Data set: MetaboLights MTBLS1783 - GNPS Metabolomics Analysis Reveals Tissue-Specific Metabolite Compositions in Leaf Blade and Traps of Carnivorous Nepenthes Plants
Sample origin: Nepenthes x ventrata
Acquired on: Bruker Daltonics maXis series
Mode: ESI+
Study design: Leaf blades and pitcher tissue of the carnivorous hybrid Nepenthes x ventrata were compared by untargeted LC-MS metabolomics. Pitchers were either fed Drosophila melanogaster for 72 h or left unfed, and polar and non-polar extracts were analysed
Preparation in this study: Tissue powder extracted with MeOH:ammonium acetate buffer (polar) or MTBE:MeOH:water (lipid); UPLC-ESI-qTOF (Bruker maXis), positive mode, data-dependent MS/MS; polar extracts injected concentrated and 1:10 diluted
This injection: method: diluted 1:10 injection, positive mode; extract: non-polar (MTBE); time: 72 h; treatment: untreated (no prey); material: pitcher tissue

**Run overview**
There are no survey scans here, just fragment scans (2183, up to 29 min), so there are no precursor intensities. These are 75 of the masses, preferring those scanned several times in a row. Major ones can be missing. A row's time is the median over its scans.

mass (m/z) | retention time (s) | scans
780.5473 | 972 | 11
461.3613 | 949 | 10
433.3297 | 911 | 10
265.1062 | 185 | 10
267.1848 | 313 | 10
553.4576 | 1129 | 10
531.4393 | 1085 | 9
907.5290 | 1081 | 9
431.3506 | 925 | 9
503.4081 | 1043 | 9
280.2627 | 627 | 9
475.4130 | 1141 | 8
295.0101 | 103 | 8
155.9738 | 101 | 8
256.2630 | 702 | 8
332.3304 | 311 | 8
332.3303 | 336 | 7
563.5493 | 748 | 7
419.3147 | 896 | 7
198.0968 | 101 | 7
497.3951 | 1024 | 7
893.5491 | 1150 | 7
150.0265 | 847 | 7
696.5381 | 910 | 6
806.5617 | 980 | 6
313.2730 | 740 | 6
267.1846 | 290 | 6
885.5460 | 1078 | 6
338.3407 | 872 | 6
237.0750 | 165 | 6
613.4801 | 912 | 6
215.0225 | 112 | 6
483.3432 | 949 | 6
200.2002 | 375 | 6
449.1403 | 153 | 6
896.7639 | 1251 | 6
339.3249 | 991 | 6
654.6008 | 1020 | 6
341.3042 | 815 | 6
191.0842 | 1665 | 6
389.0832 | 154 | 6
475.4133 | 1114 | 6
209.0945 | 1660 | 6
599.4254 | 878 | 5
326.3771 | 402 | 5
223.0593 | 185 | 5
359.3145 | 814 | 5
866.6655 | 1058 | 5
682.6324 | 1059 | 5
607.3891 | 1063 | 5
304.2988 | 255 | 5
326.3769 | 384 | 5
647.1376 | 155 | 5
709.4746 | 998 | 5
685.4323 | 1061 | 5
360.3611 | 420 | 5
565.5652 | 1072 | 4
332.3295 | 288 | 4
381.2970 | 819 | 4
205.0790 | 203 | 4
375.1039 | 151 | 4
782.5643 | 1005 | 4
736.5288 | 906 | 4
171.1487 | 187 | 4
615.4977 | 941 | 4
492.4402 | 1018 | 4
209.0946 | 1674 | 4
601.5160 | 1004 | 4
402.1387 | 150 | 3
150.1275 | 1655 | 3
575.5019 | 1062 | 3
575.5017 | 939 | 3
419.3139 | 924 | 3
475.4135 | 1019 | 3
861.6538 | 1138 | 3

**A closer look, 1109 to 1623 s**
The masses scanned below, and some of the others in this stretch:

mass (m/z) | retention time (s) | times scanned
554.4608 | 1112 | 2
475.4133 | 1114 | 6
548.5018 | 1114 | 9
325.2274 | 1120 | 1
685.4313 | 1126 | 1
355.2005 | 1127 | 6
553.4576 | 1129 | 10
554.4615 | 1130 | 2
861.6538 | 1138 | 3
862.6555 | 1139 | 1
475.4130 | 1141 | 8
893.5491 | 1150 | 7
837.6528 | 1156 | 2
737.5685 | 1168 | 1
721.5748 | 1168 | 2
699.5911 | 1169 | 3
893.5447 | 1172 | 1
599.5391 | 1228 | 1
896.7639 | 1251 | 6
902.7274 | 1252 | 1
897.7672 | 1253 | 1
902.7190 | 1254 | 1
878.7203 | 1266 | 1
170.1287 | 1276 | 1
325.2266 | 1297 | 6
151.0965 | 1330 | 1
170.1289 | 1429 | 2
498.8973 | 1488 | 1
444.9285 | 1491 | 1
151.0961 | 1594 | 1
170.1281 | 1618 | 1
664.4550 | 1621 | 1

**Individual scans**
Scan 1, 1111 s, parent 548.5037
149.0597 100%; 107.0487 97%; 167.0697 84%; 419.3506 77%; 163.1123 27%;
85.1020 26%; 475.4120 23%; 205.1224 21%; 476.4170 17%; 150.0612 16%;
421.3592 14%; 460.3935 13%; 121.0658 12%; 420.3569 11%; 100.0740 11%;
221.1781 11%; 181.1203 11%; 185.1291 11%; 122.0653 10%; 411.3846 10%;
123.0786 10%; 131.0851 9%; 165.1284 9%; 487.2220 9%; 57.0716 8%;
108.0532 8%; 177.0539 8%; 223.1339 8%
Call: [M+NH4]+ of C35H62O3; a weak lead is Irganox 1076, CCCCCCCCCCCCCCCCCCOC(=O)CCc1cc(C(C)(C)C)c(O)c(C(C)(C)C)c1 or something close to it. Estimated probability 0.69.
Fragment ions: 475.4120: C31H55O3+ loss of C4H11N; 460.3935: C30H52O3+•; 419.3506: C27H47O3+ loss of C8H19N; 411.3846: C26H51O3+ loss of C9H15N; 223.1339: C13H19O3+; 221.1781: C14H23NO+•; 205.1224: C13H17O2+; 167.0697: C9H11O3+; 165.1284: C11H17O+; 163.1123: C11H15O+; 149.0597: C9H9O2+; 131.0851: C10H11+; 121.0658: C8H9O+; 107.0487: C7H7O+; 85.1020: C6H13+

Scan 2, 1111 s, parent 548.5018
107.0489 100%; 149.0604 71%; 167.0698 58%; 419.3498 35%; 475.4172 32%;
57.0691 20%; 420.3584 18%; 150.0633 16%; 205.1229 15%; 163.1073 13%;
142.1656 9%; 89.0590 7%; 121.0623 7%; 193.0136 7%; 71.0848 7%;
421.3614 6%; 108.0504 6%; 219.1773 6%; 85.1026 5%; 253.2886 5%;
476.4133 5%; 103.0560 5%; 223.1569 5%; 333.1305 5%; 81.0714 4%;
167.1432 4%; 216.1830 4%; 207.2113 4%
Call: Likely Irganox 1076, CCCCCCCCCCCCCCCCCCOC(=O)CCc1cc(C(C)(C)C)c(O)c(C(C)(C)C)c1 or a close isomer (C35H62O3, [M+NH4]+). Estimated probability 0.70.
Fragment ions: 475.4172: C31H55O3+ loss of C4H11N; 420.3584: C27H48O3+•; 419.3498: C27H47O3+ loss of C8H19N; 253.2886: C18H37+; 207.2113: C15H27+; 205.1229: C13H17O2+; 167.1432: C11H19O+; 167.0698: C9H11O3+; 149.0604: C9H9O2+; 107.0489: C7H7O+; 71.0848: C5H11+; 57.0691: C4H9+

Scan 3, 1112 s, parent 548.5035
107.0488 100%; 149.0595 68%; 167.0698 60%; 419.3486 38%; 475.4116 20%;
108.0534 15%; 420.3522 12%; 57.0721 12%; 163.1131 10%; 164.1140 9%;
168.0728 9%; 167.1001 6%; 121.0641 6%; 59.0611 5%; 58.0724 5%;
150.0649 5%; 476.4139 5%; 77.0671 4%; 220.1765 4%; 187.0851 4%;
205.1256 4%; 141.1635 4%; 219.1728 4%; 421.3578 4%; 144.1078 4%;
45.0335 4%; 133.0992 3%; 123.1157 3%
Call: Likely Irganox 1076, CCCCCCCCCCCCCCCCCCOC(=O)CCc1cc(C(C)(C)C)c(O)c(C(C)(C)C)c1 or a close isomer (C35H62O3, [M+NH4]+). Estimated probability 0.70. Class: Fatty Acyls.
Fragment ions: 475.4116: C31H55O3+ loss of C4H11N; 419.3486: C27H47O3+ loss of C8H19N; 219.1728: C15H23O+; 167.0698: C9H11O3+; 149.0595: C9H9O2+; 141.1635: C10H21+; 121.0641: C8H9O+; 107.0488: C7H7O+

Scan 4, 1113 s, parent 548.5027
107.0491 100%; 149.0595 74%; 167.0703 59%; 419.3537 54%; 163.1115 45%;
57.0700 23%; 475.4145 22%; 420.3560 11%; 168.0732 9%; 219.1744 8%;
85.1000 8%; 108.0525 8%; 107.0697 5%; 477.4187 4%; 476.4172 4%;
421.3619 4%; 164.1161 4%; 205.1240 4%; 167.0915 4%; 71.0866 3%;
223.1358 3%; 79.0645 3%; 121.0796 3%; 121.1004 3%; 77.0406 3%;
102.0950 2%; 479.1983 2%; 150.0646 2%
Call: Likely Irganox 1076, CCCCCCCCCCCCCCCCCCOC(=O)CCc1cc(C(C)(C)C)c(O)c(C(C)(C)C)c1 or a close isomer (C35H62O3, [M+NH4]+). Estimated probability 0.71.
Fragment ions: 475.4145: C31H55O3+ loss of C4H11N; 419.3537: C27H47O3+ loss of C8H19N; 219.1744: C15H23O+; 167.0703: C9H11O3+; 163.1115: C11H15O+; 149.0595: C9H9O2+; 107.0697: C4H11O3+; 107.0491: C7H7O+; 85.1000: C6H13+; 57.0700: C4H9+

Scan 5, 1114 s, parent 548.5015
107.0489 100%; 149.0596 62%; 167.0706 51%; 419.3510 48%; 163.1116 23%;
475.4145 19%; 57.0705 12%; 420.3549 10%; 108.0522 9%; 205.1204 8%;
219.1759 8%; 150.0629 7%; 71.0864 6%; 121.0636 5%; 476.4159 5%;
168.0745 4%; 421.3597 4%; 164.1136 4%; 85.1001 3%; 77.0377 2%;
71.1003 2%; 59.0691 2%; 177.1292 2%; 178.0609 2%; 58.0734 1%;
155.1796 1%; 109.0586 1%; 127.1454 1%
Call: Likely Irganox 1076, CCCCCCCCCCCCCCCCCCOC(=O)CCc1cc(C(C)(C)C)c(O)c(C(C)(C)C)c1 or a close isomer (C35H62O3, [M+NH4]+). Estimated probability 0.72.
Fragment ions: 475.4145: C31H55O3+ loss of C4H11N; 419.3510: C27H47O3+ loss of C8H19N; 205.1204: C13H17O2+; 167.0706: C9H11O3+; 163.1116: C11H15O+; 149.0596: C9H9O2+; 121.0636: C8H9O+; 107.0489: C7H7O+; 71.0864: C5H11+; 57.0705: C4H9+

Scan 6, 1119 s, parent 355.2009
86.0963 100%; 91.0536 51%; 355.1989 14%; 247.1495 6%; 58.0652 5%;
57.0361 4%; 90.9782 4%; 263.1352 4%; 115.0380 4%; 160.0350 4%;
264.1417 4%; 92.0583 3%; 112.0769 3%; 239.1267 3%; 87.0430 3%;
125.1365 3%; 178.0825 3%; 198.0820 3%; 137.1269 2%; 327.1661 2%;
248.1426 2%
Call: Tentative composition C21H27N2O3+. This scan alone may not settle the call. Estimated probability 0.90.
Fragment ions: 355.1989: C21H27N2O3+ precursor; 247.1495: C19H19+ loss of C2H8N2O3; 91.0536: C7H7+; 86.0963: C5H12N+; 58.0652: C3H8N+

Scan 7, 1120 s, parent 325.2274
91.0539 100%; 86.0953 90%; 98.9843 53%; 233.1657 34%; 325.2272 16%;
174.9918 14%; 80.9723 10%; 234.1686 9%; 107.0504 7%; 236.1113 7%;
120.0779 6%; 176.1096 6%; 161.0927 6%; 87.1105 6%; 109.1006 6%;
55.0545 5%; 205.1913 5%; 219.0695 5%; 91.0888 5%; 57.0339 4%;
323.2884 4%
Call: Likely Denatonium, CC[N+](CC)(CC(=O)Nc1c(C)cccc1C)Cc1ccccc1 (C21H29N2O, [M]+). Estimated probability 0.88.
Fragment ions: 325.2272: C21H29N2O+ precursor; 233.1657: C14H21N2O+ loss of C7H8; 109.1006: C8H13+; 91.0539: C7H7+ benzyl/tropylium; 86.0953: C5H12N+; 55.0545: C4H7+
Candidates for C21H29N2O [M]+, with the chance of each: Denatonium, CC[N+](CC)(CC(=O)Nc1c(C)cccc1C)Cc1ccccc1 (0.88); not listed (0.12)

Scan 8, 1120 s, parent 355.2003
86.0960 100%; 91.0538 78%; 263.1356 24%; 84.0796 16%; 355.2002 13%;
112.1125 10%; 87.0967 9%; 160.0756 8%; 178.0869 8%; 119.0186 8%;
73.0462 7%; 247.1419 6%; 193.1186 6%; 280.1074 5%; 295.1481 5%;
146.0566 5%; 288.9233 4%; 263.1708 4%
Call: Tentative composition C21H27N2O3+. This scan alone may not settle the call. Estimated probability 0.90.
Fragment ions: 355.2002: C21H27N2O3+ precursor; 247.1419: C14H19N2O2+ loss of C7H8O; 178.0869: C10H12NO2+ loss of C11H15NO; 160.0756: C10H10NO+ loss of C11H17NO2; 112.1125: C7H14N+; 91.0538: C7H7+; 86.0960: C5H12N+; 84.0796: C5H10N+

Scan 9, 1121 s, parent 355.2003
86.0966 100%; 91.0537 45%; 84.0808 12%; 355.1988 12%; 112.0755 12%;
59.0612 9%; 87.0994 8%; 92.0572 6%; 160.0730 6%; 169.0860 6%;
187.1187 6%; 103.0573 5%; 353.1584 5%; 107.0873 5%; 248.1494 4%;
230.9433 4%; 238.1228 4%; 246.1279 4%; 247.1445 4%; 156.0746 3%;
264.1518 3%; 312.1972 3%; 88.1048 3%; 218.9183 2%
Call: Tentative composition C21H27N2O3+. This scan alone may not settle the call. Estimated probability 0.88.
Fragment ions: 355.1988: C21H27N2O3+ precursor; 246.1279: C18H16N+; 238.1228: C16H16NO+ loss of C5H11NO2; 169.0860: C9H13O3+ loss of C12H14N2; 112.0755: C6H10NO+; 91.0537: C7H7+; 86.0966: C5H12N+; 84.0808: C5H10N+; 59.0612: C2H7N2+

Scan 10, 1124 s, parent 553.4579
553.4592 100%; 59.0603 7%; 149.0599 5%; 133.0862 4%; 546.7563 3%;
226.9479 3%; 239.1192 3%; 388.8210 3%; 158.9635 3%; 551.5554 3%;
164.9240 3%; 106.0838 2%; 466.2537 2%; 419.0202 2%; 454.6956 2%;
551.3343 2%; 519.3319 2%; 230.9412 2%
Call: Tentative composition C35H62NaO3+. Another ion of the same compound would help confirm this.

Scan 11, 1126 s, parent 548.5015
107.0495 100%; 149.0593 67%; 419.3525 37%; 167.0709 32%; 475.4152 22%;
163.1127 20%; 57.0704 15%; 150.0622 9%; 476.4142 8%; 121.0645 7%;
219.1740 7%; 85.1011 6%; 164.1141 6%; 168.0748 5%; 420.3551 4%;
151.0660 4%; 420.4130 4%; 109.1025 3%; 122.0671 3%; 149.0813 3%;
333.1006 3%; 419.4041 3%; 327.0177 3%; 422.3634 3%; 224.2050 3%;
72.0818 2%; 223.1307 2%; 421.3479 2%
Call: Likely Irganox 1076, CCCCCCCCCCCCCCCCCCOC(=O)CCc1cc(C(C)(C)C)c(O)c(C(C)(C)C)c1 or a close isomer (C35H62O3, [M+NH4]+). Estimated probability 0.71.
Fragment ions: 475.4152: C31H55O3+ loss of C4H11N; 419.3525: C27H47O3+ loss of C8H19N; 219.1740: C15H23O+; 167.0709: C9H11O3+; 163.1127: C11H15O+; 149.0593: C9H9O2+; 121.0645: C8H9O+; 107.0495: C7H7O+; 85.1011: C6H13+; 57.0704: C4H9+

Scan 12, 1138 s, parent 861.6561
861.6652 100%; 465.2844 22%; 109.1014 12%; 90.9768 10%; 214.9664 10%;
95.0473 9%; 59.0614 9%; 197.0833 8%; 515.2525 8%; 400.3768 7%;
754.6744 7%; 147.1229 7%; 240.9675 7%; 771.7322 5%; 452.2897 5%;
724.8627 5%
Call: Fragments with one fitting formula: 147.1229 C5H15N4O+, 109.1014 C8H13+, 59.0614 C2H7N2+.

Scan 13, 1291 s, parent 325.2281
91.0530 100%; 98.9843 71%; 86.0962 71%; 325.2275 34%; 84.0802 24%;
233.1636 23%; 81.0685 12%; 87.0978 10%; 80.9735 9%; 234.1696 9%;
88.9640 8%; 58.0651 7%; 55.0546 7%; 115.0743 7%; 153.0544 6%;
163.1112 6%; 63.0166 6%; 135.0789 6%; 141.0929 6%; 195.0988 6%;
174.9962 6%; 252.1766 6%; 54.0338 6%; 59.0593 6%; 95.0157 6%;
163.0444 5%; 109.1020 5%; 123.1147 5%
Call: Likely Denatonium, CC[N+](CC)(CC(=O)Nc1c(C)cccc1C)Cc1ccccc1 (C21H29N2O, [M]+). Estimated probability 0.86.
Fragment ions: 325.2275: C21H29N2O+ precursor; 233.1636: C14H21N2O+ loss of C7H8; 163.1112: C11H15O+ loss of C10H14N2; 135.0789: C9H11O+ loss of C12H18N2; 109.1020: C8H13+; 91.0530: C7H7+ benzyl/tropylium; 86.0962: C5H12N+; 84.0802: C5H10N+; 59.0593: C2H7N2+; 58.0651: C3H8N+; 55.0546: C4H7+; 54.0338: C3H4N+
Candidates for C21H29N2O [M]+, with the chance of each: Denatonium, CC[N+](CC)(CC(=O)Nc1c(C)cccc1C)Cc1ccccc1 (0.86); not listed (0.14)

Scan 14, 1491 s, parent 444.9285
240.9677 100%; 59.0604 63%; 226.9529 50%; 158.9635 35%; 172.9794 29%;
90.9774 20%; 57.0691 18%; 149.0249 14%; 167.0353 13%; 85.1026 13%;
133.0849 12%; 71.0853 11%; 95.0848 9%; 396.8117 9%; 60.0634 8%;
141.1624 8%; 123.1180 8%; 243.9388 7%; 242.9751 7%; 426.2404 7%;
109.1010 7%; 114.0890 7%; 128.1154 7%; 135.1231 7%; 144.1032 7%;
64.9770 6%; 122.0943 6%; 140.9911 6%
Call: Fragments with one fitting formula: 141.1624 C10H21+, 109.1010 C8H13+, 71.0853 C5H11+, 59.0604 C2H7N2+, 57.0691 C4H9+.

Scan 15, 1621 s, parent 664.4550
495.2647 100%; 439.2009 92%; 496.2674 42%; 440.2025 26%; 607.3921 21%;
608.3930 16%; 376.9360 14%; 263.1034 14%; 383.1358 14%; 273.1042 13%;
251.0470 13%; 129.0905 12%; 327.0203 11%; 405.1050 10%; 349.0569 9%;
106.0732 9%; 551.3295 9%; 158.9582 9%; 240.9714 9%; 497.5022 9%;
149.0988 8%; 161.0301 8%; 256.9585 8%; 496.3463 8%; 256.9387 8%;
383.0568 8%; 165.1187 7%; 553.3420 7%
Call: Ion C42H64O4P+, likely [M+H]+ of C42H63O4P; structure open. The selected precursor is its M+1 isotope peak. Estimated probability 0.77.

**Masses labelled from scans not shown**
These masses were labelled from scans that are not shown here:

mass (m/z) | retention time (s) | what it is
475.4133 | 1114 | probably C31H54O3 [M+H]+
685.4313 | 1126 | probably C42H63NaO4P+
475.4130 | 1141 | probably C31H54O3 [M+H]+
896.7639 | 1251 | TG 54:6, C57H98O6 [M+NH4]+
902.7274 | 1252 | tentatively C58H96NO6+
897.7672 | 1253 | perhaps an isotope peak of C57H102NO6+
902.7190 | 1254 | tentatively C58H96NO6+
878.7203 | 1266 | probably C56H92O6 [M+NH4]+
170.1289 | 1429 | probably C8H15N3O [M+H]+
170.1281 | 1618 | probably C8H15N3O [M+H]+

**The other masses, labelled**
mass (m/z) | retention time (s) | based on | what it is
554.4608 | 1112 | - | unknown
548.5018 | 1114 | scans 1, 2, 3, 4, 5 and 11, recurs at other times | likely Irganox 1076 or an isomer, C35H62O3 [M+NH4]+, usually a lab contaminant (perhaps background, or a peak's tail)
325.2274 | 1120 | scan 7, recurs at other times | likely Denatonium, C21H29N2O [M]+, usually a lab contaminant (perhaps background, or a peak's tail)
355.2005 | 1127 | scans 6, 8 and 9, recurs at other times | tentatively C21H27N2O3+ (perhaps background, or a peak's tail)
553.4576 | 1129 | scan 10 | tentatively C35H62NaO3+
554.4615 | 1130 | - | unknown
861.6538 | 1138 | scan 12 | unknown
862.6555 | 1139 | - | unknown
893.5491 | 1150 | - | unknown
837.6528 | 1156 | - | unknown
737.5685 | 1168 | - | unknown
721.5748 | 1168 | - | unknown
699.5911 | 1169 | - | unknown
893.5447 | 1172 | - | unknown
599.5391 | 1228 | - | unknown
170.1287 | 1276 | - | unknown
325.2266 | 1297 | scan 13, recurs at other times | likely Denatonium, C21H29N2O [M]+, usually a lab contaminant (perhaps background, or a peak's tail)
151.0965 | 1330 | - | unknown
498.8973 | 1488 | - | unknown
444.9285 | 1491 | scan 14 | unknown
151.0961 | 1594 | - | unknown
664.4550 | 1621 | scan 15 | perhaps an isotope peak of C42H64O4P+